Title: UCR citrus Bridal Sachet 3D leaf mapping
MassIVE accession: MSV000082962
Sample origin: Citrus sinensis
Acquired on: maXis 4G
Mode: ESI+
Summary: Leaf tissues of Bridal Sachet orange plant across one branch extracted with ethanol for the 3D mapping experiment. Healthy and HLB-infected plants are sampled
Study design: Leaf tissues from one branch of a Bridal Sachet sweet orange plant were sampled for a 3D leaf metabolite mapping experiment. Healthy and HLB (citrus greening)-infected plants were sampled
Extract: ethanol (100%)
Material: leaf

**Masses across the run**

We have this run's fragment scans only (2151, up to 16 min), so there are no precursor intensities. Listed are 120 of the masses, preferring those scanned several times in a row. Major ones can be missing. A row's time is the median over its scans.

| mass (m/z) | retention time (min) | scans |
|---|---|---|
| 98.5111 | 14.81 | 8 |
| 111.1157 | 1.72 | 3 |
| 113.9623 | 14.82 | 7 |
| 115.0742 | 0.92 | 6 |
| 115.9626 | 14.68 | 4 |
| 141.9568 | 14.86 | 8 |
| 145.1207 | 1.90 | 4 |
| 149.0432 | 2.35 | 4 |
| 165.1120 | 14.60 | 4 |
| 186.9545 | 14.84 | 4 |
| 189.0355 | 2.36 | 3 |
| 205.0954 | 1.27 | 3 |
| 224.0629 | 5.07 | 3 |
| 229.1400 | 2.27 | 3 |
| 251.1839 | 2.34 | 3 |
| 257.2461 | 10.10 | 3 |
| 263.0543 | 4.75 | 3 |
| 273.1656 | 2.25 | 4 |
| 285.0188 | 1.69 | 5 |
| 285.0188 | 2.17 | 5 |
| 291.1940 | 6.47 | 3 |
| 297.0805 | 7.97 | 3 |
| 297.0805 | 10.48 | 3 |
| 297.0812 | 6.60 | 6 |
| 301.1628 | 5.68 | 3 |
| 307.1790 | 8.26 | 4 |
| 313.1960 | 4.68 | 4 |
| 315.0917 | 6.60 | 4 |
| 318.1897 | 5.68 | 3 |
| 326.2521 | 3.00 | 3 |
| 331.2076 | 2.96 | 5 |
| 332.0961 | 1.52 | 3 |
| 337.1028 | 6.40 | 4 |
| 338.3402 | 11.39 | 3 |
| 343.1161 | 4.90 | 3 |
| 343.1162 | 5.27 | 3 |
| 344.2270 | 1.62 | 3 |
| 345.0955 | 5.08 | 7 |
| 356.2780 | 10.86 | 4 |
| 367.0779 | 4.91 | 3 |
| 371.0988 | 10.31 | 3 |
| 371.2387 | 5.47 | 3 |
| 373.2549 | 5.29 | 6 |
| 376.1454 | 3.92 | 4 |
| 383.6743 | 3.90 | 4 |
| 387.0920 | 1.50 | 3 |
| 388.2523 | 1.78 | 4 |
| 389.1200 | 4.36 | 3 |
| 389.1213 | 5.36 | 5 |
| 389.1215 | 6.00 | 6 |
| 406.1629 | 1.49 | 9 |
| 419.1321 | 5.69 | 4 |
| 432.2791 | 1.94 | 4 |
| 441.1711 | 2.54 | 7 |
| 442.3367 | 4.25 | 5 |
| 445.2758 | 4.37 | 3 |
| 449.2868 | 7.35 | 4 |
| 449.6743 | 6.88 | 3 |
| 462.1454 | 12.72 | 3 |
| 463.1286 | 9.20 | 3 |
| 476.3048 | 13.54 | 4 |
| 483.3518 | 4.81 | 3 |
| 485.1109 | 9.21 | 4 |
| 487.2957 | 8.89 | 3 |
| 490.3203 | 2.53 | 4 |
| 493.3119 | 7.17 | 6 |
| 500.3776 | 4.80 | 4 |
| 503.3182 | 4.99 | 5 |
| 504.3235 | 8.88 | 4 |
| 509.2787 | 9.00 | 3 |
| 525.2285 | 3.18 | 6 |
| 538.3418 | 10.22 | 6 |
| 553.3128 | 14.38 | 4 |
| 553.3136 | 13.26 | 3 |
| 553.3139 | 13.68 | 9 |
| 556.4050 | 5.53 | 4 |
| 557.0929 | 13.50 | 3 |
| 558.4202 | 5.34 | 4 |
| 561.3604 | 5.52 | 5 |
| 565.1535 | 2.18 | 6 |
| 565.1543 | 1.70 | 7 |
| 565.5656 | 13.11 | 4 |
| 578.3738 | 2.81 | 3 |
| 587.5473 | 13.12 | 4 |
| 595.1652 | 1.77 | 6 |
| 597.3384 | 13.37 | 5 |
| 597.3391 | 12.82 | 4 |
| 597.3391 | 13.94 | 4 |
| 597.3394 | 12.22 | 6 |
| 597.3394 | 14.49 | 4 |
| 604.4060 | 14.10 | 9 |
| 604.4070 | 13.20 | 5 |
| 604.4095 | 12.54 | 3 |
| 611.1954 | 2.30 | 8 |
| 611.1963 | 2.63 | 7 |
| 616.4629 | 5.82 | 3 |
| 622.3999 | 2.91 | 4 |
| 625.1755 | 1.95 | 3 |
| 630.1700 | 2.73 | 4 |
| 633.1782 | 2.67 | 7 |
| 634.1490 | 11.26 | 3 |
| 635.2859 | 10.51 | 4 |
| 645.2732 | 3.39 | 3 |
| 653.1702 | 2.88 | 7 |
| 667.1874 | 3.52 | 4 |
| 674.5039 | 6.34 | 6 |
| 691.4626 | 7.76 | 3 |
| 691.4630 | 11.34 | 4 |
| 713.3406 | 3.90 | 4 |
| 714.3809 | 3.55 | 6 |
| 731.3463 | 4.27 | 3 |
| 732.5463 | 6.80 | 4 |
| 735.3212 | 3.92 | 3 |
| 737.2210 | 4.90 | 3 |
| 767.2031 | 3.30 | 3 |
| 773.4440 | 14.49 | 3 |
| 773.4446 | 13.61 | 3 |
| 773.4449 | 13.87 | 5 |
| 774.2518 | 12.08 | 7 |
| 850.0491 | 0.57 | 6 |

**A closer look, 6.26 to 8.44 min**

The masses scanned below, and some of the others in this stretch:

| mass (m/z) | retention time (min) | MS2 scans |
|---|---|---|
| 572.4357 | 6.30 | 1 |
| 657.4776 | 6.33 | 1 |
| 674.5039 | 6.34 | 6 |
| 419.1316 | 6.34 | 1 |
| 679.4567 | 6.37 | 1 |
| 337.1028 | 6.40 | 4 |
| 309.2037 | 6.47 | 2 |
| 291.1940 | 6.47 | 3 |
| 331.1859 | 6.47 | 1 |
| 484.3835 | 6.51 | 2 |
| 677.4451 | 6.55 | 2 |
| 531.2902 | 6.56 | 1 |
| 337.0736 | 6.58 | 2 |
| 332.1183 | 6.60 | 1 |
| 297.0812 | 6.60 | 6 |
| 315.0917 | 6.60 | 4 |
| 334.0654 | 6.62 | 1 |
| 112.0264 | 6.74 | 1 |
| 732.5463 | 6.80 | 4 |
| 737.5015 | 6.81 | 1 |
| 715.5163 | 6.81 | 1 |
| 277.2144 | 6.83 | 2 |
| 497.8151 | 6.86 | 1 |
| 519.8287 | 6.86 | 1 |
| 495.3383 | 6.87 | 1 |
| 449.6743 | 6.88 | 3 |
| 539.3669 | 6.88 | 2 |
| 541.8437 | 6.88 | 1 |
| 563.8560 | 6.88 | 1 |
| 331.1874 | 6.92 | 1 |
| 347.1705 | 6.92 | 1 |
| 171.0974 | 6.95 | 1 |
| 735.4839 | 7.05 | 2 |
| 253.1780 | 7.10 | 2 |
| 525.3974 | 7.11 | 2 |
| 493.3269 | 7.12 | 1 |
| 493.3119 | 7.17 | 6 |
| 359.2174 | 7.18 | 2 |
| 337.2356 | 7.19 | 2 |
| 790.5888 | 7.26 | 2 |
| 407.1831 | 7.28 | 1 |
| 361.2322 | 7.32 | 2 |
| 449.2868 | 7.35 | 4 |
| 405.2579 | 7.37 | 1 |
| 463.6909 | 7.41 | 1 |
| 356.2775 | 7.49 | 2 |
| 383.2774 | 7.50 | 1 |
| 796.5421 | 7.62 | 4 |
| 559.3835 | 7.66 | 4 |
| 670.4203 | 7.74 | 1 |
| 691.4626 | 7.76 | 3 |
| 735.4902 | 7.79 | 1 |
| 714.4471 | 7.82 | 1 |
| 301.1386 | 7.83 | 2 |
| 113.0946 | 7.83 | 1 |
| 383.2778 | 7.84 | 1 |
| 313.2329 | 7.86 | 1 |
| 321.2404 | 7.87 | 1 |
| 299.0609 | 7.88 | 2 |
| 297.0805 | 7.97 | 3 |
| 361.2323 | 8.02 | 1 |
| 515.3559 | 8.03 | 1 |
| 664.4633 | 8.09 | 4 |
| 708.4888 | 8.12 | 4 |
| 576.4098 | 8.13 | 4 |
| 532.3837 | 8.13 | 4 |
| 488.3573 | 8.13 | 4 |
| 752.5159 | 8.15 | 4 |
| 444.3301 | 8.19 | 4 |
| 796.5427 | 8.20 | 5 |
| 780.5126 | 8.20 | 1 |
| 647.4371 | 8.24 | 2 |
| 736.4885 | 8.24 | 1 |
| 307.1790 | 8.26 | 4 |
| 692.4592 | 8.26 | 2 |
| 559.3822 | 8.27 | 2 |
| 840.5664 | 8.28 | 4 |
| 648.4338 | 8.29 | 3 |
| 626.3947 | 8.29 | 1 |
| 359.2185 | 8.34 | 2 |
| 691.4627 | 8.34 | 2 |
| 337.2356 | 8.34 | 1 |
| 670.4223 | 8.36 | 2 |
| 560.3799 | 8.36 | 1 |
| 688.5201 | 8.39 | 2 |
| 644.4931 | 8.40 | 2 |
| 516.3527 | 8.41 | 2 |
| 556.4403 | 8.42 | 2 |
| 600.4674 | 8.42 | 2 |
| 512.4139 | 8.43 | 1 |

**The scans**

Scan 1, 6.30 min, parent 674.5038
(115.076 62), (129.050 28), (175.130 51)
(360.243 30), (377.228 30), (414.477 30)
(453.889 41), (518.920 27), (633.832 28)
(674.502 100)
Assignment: The ion is C33H72NO12+. This ion alone may not settle the call. Much of the strong signal is not assigned to this ion.

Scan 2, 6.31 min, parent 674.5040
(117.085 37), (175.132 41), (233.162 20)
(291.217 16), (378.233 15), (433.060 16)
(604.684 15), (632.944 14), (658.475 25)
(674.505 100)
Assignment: The ion is C33H72NO12+. This ion alone may not settle the call.

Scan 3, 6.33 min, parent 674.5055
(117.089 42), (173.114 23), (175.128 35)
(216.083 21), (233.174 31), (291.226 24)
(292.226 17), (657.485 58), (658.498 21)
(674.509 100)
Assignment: The ion is C33H72NO12+. This ion alone may not settle the call.

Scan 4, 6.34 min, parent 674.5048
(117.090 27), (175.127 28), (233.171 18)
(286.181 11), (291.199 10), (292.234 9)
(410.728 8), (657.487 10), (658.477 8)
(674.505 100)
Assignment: Ion formula probably C33H72NO12+. This ion alone may not settle the call.

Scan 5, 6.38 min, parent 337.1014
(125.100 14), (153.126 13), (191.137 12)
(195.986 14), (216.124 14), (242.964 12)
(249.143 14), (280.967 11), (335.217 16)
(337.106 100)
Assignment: Ion formula probably C18H18NaO5+. This ion alone may not settle the call. Much of the strong signal is not assigned to this ion.

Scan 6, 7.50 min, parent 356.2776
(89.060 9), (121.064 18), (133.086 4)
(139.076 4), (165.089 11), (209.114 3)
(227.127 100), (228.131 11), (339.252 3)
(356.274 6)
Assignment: Ion C20H38NO4+, likely [M+NH4]+ of C20H34O4; structure open. (p = 0.99). Likely class: Benzene and substituted derivatives.
Candidates for C20H34O4 [M+NH4]+, with the chance of each: CC(C)(C)CC(C)(C)c1ccc(OCCOCCOCCO)cc1 (57%); other (43%)
Fragment ions: 121.064 C8H9O+; 227.127 C12H19O4+; 356.274 C20H38NO4+ precursor

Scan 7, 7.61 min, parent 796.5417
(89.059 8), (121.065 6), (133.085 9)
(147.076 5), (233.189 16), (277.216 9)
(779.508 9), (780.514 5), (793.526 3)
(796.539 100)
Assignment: The ion is C40H78NO14+. (p = 0.96).
Fragment ions: 89.059 C4H9O2+; 121.065 C8H9O+; 133.085 C6H13O3+; 233.189 C16H25O+; 277.216 C18H29O2+; 779.508 C40H75O14+ (loss of NH3); 780.514 C39H74NO14+ (loss of CH4); 796.539 C40H78NO14+ precursor

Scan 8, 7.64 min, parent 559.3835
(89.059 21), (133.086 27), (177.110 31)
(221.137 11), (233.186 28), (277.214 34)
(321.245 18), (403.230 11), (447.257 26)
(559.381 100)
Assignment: Ion C30H55O9+, likely [M+H]+ of C30H54O9; structure open. (p = 0.92).
Candidates for C30H54O9 [M+H]+, with the chance of each: Anapoe-X-114, CC(C)(C)CC(C)(C)c1ccc(OCCOCCOCCOCCOCCOCCOCCOCCO)cc1 (46%); other (54%)
Fragment ions: 89.059 C4H9O2+; 133.086 C6H13O3+; 177.110 C8H17O4+; 221.137 C10H21O5+; 277.214 C18H29O2+; 403.230 C20H35O8+; 447.257 C22H39O9+; 559.381 C30H55O9+ precursor

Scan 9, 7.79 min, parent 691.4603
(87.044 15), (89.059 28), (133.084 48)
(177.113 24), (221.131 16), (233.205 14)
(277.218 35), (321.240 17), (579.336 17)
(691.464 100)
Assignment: Ion formula probably C36H67O12+.

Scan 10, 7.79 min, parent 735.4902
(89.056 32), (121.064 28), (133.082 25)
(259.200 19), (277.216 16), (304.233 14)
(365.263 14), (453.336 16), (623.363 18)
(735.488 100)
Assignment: Ion formula probably C38H71O13+. This scan alone may not settle the call.

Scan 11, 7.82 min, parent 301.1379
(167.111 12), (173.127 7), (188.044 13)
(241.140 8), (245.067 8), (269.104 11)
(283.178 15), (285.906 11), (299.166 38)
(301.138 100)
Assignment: Ion formula probably C16H22NaO4+. This scan alone may not settle the call.

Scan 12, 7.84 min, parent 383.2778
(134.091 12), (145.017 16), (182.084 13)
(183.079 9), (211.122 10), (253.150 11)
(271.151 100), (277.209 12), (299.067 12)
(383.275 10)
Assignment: Tentatively Triton X-45(n=4), CC(C)(C)CC(C)(C)c1ccc(OCCOCCOCCOCCO)cc1 (C22H38O5, [M+H]+). (p = 0.61). Likely class: Benzene and substituted derivatives. This scan alone may not settle the call.
Candidates for C22H38O5 [M+H]+, with the chance of each: Triton X-45(n=4), CC(C)(C)CC(C)(C)c1ccc(OCCOCCOCCOCCO)cc1 (61%); other (39%)
Fragment ions: 183.079 C13H11O+; 271.151 C14H23O5+; 383.275 C22H39O5+ precursor

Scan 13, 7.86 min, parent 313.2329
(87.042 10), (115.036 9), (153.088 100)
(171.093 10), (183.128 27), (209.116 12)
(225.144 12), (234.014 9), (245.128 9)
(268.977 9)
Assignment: Tentatively Luperox 101, CC(C)(C)OOC(C)(C)CCC(C)(C)OOC(C)(C)C (C16H34O4, [M+Na]+). This ion alone may not settle the call. (p = 0.57).
Fragment ions: 87.042 C4H7O2+; 115.036 C3H8NaO3+; 153.088 C7H14NaO2+; 225.144 C11H22NaO3+ (loss of C5H12O)

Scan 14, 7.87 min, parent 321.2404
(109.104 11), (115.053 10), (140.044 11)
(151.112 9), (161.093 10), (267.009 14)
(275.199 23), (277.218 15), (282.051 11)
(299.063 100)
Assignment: The ion is C20H33O3+. This scan alone may not settle the call. Much of the strong signal is not assigned to this ion.

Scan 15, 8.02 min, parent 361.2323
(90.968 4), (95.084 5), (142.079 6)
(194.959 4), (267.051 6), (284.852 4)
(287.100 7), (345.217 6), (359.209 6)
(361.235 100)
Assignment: Ion formula probably C20H34NaO4+. This scan alone may not settle the call.

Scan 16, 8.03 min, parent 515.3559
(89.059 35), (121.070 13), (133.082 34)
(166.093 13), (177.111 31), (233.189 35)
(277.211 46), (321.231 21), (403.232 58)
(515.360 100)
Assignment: Ion formula probably C28H51O8+.

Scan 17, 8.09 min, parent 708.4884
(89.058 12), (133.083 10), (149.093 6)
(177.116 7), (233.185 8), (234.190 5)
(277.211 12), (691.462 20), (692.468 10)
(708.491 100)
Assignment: The ion is C36H70NO12+. This scan alone may not settle the call.

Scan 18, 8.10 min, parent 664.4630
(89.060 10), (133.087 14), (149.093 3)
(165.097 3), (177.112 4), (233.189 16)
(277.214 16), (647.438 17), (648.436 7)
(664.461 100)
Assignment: Tentatively Oxtoxynol-10, CC(C)(C)CC(C)(C)c1ccc(OCCOCCOCCOCCOCCOCCOCCOCCOCCOCCO)cc1 (C34H62O11, [M+NH4]+). (p = 0.56). Likely class: Benzene and substituted derivatives.
Candidates for C34H62O11 [M+NH4]+, with the chance of each: Oxtoxynol-10, CC(C)(C)CC(C)(C)c1ccc(OCCOCCOCCOCCOCCOCCOCCOCCOCCOCCO)cc1 (56%); CCCCCCCCc1ccc(OCCOCCOCCOCCOCCOCCOCCOCCOCCOCCO)cc1 (10%); CCCCCC(C)(C)c1ccc(OCCOCCOCCOCCOCCOCCOCCOCCOCCOCCO)cc1 (4%); other (30%)
Fragment ions: 89.060 C4H9O2+; 133.087 C6H13O3+; 177.112 C8H17O4+; 233.189 C16H25O+; 277.214 C18H29O2+; 647.438 C34H63O11+ (loss of NH3); 664.461 C34H66NO11+ precursor

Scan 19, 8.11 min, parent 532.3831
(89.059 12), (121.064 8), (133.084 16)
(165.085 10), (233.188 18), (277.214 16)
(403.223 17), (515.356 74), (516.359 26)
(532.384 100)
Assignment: [M+NH4]+ of C28H50O8, probably CC(C)(C)CC(C)(C)c1ccc(OCCOCCOCCOCCOCCOCCOCCO)cc1. (p = 0.73). Likely class: Benzene and substituted derivatives.
Candidates for C28H50O8 [M+NH4]+, with the chance of each: CC(C)(C)CC(C)(C)c1ccc(OCCOCCOCCOCCOCCOCCOCCO)cc1 (73%); CCCCCC(C)(C)c1ccc(OCCOCCOCCOCCOCCOCCOCCO)cc1 (4%); other (23%)
Fragment ions: 121.064 C8H9O+; 233.188 C16H25O+ (piece *CCOc1ccc(C(C)(C)CC(C)(C)C)cc1); 277.214 C18H29O2+ (piece *CCOCCOc1ccc(C(C)(C)CC(C)(C)C)cc1); 515.356 C28H51O8+ (loss of NH3); 532.384 C28H54NO8+ precursor

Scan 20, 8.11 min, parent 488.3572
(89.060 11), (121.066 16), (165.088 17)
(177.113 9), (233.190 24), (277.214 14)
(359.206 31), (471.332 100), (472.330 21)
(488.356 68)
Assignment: The ion is C26H50NO7+. (p = 0.97). Likely class: Benzene and substituted derivatives. This scan alone may not settle the call.
Fragment ions: 121.066 C8H9O+; 233.190 C16H25O+; 359.206 C18H31O7+; 471.332 C26H47O7+ (loss of NH3); 472.330 C25H46NO7+ (loss of CH4); 488.356 C26H50NO7+ precursor

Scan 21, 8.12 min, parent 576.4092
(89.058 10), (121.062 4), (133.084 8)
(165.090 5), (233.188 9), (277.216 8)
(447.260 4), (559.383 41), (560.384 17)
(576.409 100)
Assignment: [M+NH4]+ of C30H54O9, probably Anapoe-X-114, CC(C)(C)CC(C)(C)c1ccc(OCCOCCOCCOCCOCCOCCOCCOCCO)cc1. (p = 0.74). Likely class: Benzene and substituted derivatives.
Candidates for C30H54O9 [M+NH4]+, with the chance of each: Anapoe-X-114, CC(C)(C)CC(C)(C)c1ccc(OCCOCCOCCOCCOCCOCCOCCOCCO)cc1 (74%); CCCCCCCCc1ccc(OCCOCCOCCOCCOCCOCCOCCOCCO)cc1 (4%); other (22%)
Fragment ions: 89.058 C4H9O2+ (piece *CCOCCO); 133.084 C6H13O3+ (piece *CCOCCOCCO); 165.090 C10H13O2+; 233.188 C16H25O+ (piece *CCOc1ccc(C(C)(C)CC(C)(C)C)cc1); 277.216 C18H29O2+ (piece *CCOCCOc1ccc(C(C)(C)CC(C)(C)C)cc1); 447.260 C22H39O9+ (piece *c1ccc(OCCOCCOCCOCCOCCOCCOCCOCCO)cc1); 559.383 C30H55O9+ (loss of NH3); 576.409 C30H58NO9+ precursor

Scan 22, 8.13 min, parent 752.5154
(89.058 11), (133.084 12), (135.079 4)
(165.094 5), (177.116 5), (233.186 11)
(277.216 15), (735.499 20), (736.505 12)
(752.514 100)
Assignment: Ion formula probably C38H74NO13+. (p = 0.62).
Candidates for C38H70O13 [M+NH4]+, with the chance of each: CCCCCCCCc1ccc(OCCOCCOCCOCCOCCOCCOCCOCCOCCOCCOCCOCCO)cc1 (9%); CC(C)(C)CC(C)(C)c1ccc(OCCOCCOCCOCCOCCOCCOCCOCCOCCOCCOCCOCCO)cc1 (3%); other (88%)
Fragment ions: 89.058 C4H9O2+; 133.084 C6H13O3+; 135.079 C9H11O+; 277.216 C18H29O2+; 752.514 C38H74NO13+ precursor

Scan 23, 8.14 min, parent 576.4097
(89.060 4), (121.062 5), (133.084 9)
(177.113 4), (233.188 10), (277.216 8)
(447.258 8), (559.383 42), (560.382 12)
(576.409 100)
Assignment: The ion is C30H58NO9+. (p = 1.00). Likely class: Benzene and substituted derivatives.
Fragment ions: 89.060 C4H9O2+; 133.084 C6H13O3+; 177.113 C8H17O4+; 233.188 C16H25O+; 277.216 C18H29O2+; 447.258 C22H39O9+; 559.383 C30H55O9+ (loss of NH3); 560.382 C29H54NO9+ (loss of CH4); 576.409 C30H58NO9+ precursor

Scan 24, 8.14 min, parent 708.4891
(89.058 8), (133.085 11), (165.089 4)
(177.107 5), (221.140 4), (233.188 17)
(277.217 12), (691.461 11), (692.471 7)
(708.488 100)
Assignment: The ion is C36H70NO12+. (p = 0.98).
Fragment ions: 89.058 C4H9O2+; 133.085 C6H13O3+; 165.089 C10H13O2+; 233.188 C16H25O+; 277.217 C18H29O2+; 691.461 C36H67O12+ (loss of NH3); 708.488 C36H70NO12+ precursor

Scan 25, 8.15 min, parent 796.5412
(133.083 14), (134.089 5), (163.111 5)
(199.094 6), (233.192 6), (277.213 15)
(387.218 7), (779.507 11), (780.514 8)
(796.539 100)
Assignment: Ion formula probably C40H78NO14+. This scan alone may not settle the call. (p = 0.80).
Candidates for C40H74O14 [M+NH4]+, with the chance of each: Triton X-100.13, CC(C)(C)CC(C)(C)c1ccc(OCCOCCOCCOCCOCCOCCOCCOCCOCCOCCOCCOCCOCCO)cc1 (13%); CCCCCCCCc1ccc(OCCOCCOCCOCCOCCOCCOCCOCCOCCOCCOCCOCCOCCO)cc1 (7%); other (80%)
Fragment ions: 163.111 C11H15O+; 199.094 C10H15O4+; 277.213 C18H29O2+; 779.507 C40H75O14+ (loss of NH3); 780.514 C39H74NO14+ (loss of CH4); 796.539 C40H78NO14+ precursor

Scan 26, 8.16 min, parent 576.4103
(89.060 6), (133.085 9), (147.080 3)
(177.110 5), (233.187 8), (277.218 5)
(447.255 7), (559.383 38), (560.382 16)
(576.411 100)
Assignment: The ion is C30H58NO9+. (p = 1.00). Likely class: Benzene and substituted derivatives.
Fragment ions: 89.060 C4H9O2+; 133.085 C6H13O3+; 147.080 C10H11O+; 177.110 C8H17O4+; 447.255 C22H39O9+; 559.383 C30H55O9+ (loss of NH3); 560.382 C29H54NO9+ (loss of CH4); 576.411 C30H58NO9+ precursor

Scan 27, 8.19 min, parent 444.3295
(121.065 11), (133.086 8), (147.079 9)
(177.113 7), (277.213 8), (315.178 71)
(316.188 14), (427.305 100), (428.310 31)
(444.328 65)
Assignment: [M+NH4]+ of C24H42O6, probably CC(C)(C)CC(C)(C)c1ccc(OCCOCCOCCOCCOCCO)cc1. (p = 0.72). Likely class: Benzene and substituted derivatives.
Candidates for C24H42O6 [M+NH4]+, with the chance of each: CC(C)(C)CC(C)(C)c1ccc(OCCOCCOCCOCCOCCO)cc1 (72%); CCCCCC(C)(C)c1ccc(OCCOCCOCCOCCOCCO)cc1 (5%); other (23%)
Fragment ions: 121.065 C8H9O+; 147.079 C10H11O+; 315.178 C16H27O6+ (piece *c1ccc(OCCOCCOCCOCCOCCO)cc1); 427.305 C24H43O6+ (loss of NH3); 444.328 C24H46NO6+ precursor

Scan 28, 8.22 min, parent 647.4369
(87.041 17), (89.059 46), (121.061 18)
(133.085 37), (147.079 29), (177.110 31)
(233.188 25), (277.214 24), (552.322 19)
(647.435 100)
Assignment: Ion formula probably C34H63O11+.

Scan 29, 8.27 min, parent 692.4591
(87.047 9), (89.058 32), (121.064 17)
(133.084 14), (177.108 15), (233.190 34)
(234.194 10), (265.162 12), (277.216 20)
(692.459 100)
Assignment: Ion formula probably C36H67O12+. The selected precursor is its M+1 isotope peak. (p = 0.76)

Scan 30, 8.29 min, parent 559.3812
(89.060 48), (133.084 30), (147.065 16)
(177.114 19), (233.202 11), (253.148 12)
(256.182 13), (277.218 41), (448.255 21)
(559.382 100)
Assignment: Ion formula probably C30H55O9+. This scan alone may not settle the call.

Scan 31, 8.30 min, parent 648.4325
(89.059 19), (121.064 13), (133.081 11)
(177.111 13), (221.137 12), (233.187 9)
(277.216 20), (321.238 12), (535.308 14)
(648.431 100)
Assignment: Ion formula probably C34H63O11+. The selected precursor is its M+1 isotope peak. (p = 0.76)

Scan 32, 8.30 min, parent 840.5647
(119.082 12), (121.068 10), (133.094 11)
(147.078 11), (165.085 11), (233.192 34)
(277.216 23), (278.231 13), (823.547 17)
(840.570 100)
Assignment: Ion formula probably C42H82NO15+. This scan alone may not settle the call.

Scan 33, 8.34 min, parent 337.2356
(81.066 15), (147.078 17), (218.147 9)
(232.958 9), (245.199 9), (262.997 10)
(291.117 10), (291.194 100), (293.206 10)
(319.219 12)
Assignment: Ion formula probably C20H33O4+. (p = 0.68).
Candidates for C20H32O4 [M+H]+, with the chance of each: 4-(11-ethoxyundecoxy)benzoic acid, CCOCCCCCCCCCCCOc1ccc(C(=O)O)cc1 (9%); other (91%)
Fragment ions: 291.194 C18H27O3+ (loss of C2H6O)

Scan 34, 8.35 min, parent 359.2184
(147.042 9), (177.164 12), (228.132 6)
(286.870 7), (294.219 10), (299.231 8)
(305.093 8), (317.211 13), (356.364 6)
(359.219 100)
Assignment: Ion formula probably C20H32NaO4+. This scan alone may not settle the call. (p = 0.70).
Candidates for C20H32O4 [M+Na]+, with the chance of each: PGB1, CCCCCC(O)C=CC1=C(CCCCCCC(=O)O)C(=O)CC1 (16%); other (84%)
Fragment ions: 177.164 C13H21+; 317.211 C20H29O3+; 359.219 C20H32NaO4+ precursor

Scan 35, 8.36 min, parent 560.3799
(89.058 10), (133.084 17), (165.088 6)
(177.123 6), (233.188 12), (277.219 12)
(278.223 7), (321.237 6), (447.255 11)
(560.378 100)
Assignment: Ion formula probably C29H54NO9+. This scan alone may not settle the call. (p = 0.90).
Fragment ions: 89.058 C4H9O2+; 133.084 C6H13O3+; 233.188 C16H25O+; 447.255 C22H39O9+; 560.378 C29H54NO9+ precursor

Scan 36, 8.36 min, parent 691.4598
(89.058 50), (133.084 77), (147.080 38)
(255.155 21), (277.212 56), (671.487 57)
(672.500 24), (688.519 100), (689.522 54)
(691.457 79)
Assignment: Ion formula probably C36H67O12+. This scan alone may not settle the call. Much of the strong signal is not assigned to this ion.

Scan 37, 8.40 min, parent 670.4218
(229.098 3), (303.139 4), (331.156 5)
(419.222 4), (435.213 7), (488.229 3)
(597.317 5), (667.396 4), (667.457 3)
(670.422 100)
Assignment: No confident match or formula.

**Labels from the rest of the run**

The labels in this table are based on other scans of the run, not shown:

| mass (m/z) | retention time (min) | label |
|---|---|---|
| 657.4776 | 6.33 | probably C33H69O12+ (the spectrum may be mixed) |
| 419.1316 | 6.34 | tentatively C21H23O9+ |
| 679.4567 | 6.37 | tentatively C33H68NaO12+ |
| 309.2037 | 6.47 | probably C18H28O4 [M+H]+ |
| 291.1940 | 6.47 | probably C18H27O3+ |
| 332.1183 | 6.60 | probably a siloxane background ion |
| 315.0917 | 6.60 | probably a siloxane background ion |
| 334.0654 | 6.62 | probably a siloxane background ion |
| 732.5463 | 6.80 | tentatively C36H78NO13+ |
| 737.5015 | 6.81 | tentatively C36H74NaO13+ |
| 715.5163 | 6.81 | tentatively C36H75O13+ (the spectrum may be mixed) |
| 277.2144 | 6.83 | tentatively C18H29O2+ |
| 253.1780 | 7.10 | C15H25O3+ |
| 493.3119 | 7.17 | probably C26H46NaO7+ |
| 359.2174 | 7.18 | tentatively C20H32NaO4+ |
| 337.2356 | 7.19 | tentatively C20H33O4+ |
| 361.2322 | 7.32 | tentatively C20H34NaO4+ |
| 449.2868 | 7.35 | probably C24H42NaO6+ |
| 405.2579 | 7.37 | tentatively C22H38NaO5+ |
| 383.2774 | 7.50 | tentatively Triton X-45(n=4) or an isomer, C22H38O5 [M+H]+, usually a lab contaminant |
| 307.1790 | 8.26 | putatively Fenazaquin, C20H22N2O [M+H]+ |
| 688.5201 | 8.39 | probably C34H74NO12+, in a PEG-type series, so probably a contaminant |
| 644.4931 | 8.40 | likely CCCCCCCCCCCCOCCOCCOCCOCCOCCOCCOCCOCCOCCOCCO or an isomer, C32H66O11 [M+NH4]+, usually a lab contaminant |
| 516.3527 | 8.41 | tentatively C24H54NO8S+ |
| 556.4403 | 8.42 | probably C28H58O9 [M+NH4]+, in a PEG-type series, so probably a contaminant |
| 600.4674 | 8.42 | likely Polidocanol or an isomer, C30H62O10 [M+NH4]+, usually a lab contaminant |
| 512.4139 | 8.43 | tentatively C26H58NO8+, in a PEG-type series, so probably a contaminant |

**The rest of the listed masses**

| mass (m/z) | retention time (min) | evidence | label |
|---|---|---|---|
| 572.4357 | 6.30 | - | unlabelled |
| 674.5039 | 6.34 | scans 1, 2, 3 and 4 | probably C33H72NO12+ (the spectrum may be mixed) |
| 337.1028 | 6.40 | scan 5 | tentatively C18H18NaO5+ (the spectrum may be mixed) |
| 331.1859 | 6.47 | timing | probably [M+Na]+ of the molecule that gives 309.2037 (C18H28O4) |
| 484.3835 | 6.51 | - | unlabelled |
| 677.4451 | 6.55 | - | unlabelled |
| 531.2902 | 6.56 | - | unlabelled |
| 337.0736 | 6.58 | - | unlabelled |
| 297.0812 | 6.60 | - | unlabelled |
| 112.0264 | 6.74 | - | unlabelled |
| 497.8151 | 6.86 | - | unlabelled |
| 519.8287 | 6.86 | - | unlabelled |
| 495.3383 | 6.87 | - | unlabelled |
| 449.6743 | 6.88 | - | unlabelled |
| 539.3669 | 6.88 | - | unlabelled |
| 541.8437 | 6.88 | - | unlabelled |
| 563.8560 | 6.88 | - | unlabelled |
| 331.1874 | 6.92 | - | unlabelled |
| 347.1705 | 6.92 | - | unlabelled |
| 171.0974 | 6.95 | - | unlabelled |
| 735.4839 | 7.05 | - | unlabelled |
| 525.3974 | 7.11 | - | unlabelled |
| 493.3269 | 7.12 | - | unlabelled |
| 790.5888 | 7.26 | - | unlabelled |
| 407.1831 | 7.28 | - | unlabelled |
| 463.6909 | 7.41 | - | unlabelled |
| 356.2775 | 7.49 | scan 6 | probably C20H34O4 [M+NH4]+ |
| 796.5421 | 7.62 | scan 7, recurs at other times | C40H78NO14+ (perhaps background, or a peak's tail) |
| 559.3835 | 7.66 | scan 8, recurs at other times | probably C30H54O9 [M+H]+ (perhaps background, or a peak's tail) |
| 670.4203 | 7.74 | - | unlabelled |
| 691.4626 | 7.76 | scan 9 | tentatively C36H67O12+ |
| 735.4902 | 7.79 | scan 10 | tentatively C38H71O13+ |
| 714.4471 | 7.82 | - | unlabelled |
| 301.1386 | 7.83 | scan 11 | tentatively C16H22NaO4+ |
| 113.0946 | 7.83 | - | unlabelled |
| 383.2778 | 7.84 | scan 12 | tentatively Triton X-45(n=4), C22H38O5 [M+H]+, usually a lab contaminant |
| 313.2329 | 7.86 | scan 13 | tentatively Luperox 101, C16H34O4 [M+Na]+, usually a lab contaminant |
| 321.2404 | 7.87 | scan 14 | probably C20H33O3+ (the spectrum may be mixed) |
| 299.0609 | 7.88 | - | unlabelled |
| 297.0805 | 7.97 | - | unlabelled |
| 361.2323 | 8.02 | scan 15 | tentatively C20H34NaO4+ |
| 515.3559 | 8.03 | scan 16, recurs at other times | tentatively C28H51O8+ (perhaps background, or a peak's tail) |
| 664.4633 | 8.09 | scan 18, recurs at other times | tentatively Oxtoxynol-10, C34H62O11 [M+NH4]+, usually a lab contaminant (perhaps background, or a peak's tail) |
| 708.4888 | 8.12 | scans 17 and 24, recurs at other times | probably C36H70NO12+ (perhaps background, or a peak's tail) |
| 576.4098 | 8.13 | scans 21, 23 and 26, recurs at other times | likely Anapoe-X-114, C30H54O9 [M+NH4]+, usually a lab contaminant (perhaps background, or a peak's tail) |
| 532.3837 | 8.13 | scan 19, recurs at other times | likely CC(C)(C)CC(C)(C)c1ccc(OCCOCCOCCOCCOCCOCCOCCO)cc1, C28H50O8 [M+NH4]+, usually a lab contaminant (perhaps background, or a peak's tail) |
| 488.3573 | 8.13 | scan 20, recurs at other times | probably C26H50NO7+ (perhaps background, or a peak's tail) |
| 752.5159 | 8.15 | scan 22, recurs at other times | tentatively C38H74NO13+ (perhaps background, or a peak's tail) |
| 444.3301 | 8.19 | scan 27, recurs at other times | likely CC(C)(C)CC(C)(C)c1ccc(OCCOCCOCCOCCOCCO)cc1, C24H42O6 [M+NH4]+, usually a lab contaminant (perhaps background, or a peak's tail) |
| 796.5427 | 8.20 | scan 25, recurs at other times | tentatively C40H78NO14+ (perhaps background, or a peak's tail) |
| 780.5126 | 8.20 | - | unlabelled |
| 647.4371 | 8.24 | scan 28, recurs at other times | tentatively C34H63O11+ (perhaps background, or a peak's tail) |
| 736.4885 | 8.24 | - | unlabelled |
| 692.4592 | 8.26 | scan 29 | perhaps an isotope peak of C36H67O12+ |
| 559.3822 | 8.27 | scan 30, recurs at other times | tentatively C30H55O9+ (perhaps background, or a peak's tail) |
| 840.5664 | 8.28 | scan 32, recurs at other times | tentatively C42H82NO15+ (perhaps background, or a peak's tail) |
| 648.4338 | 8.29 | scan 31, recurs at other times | perhaps an isotope peak of C34H63O11+ (perhaps background, or a peak's tail) |
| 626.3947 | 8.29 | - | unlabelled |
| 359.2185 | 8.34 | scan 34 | tentatively C20H32NaO4+ |
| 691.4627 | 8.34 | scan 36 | tentatively C36H67O12+ (the spectrum may be mixed) |
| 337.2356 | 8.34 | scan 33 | tentatively C20H33O4+ |
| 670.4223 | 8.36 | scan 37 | unlabelled |
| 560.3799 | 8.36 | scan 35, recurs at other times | tentatively C29H54NO9+ (perhaps background, or a peak's tail) |

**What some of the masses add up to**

- At 6.47 min, 2 masses probably come from one molecule, C18H28O4: 309.2037 [M+H]+ and 331.1859 [M+Na]+.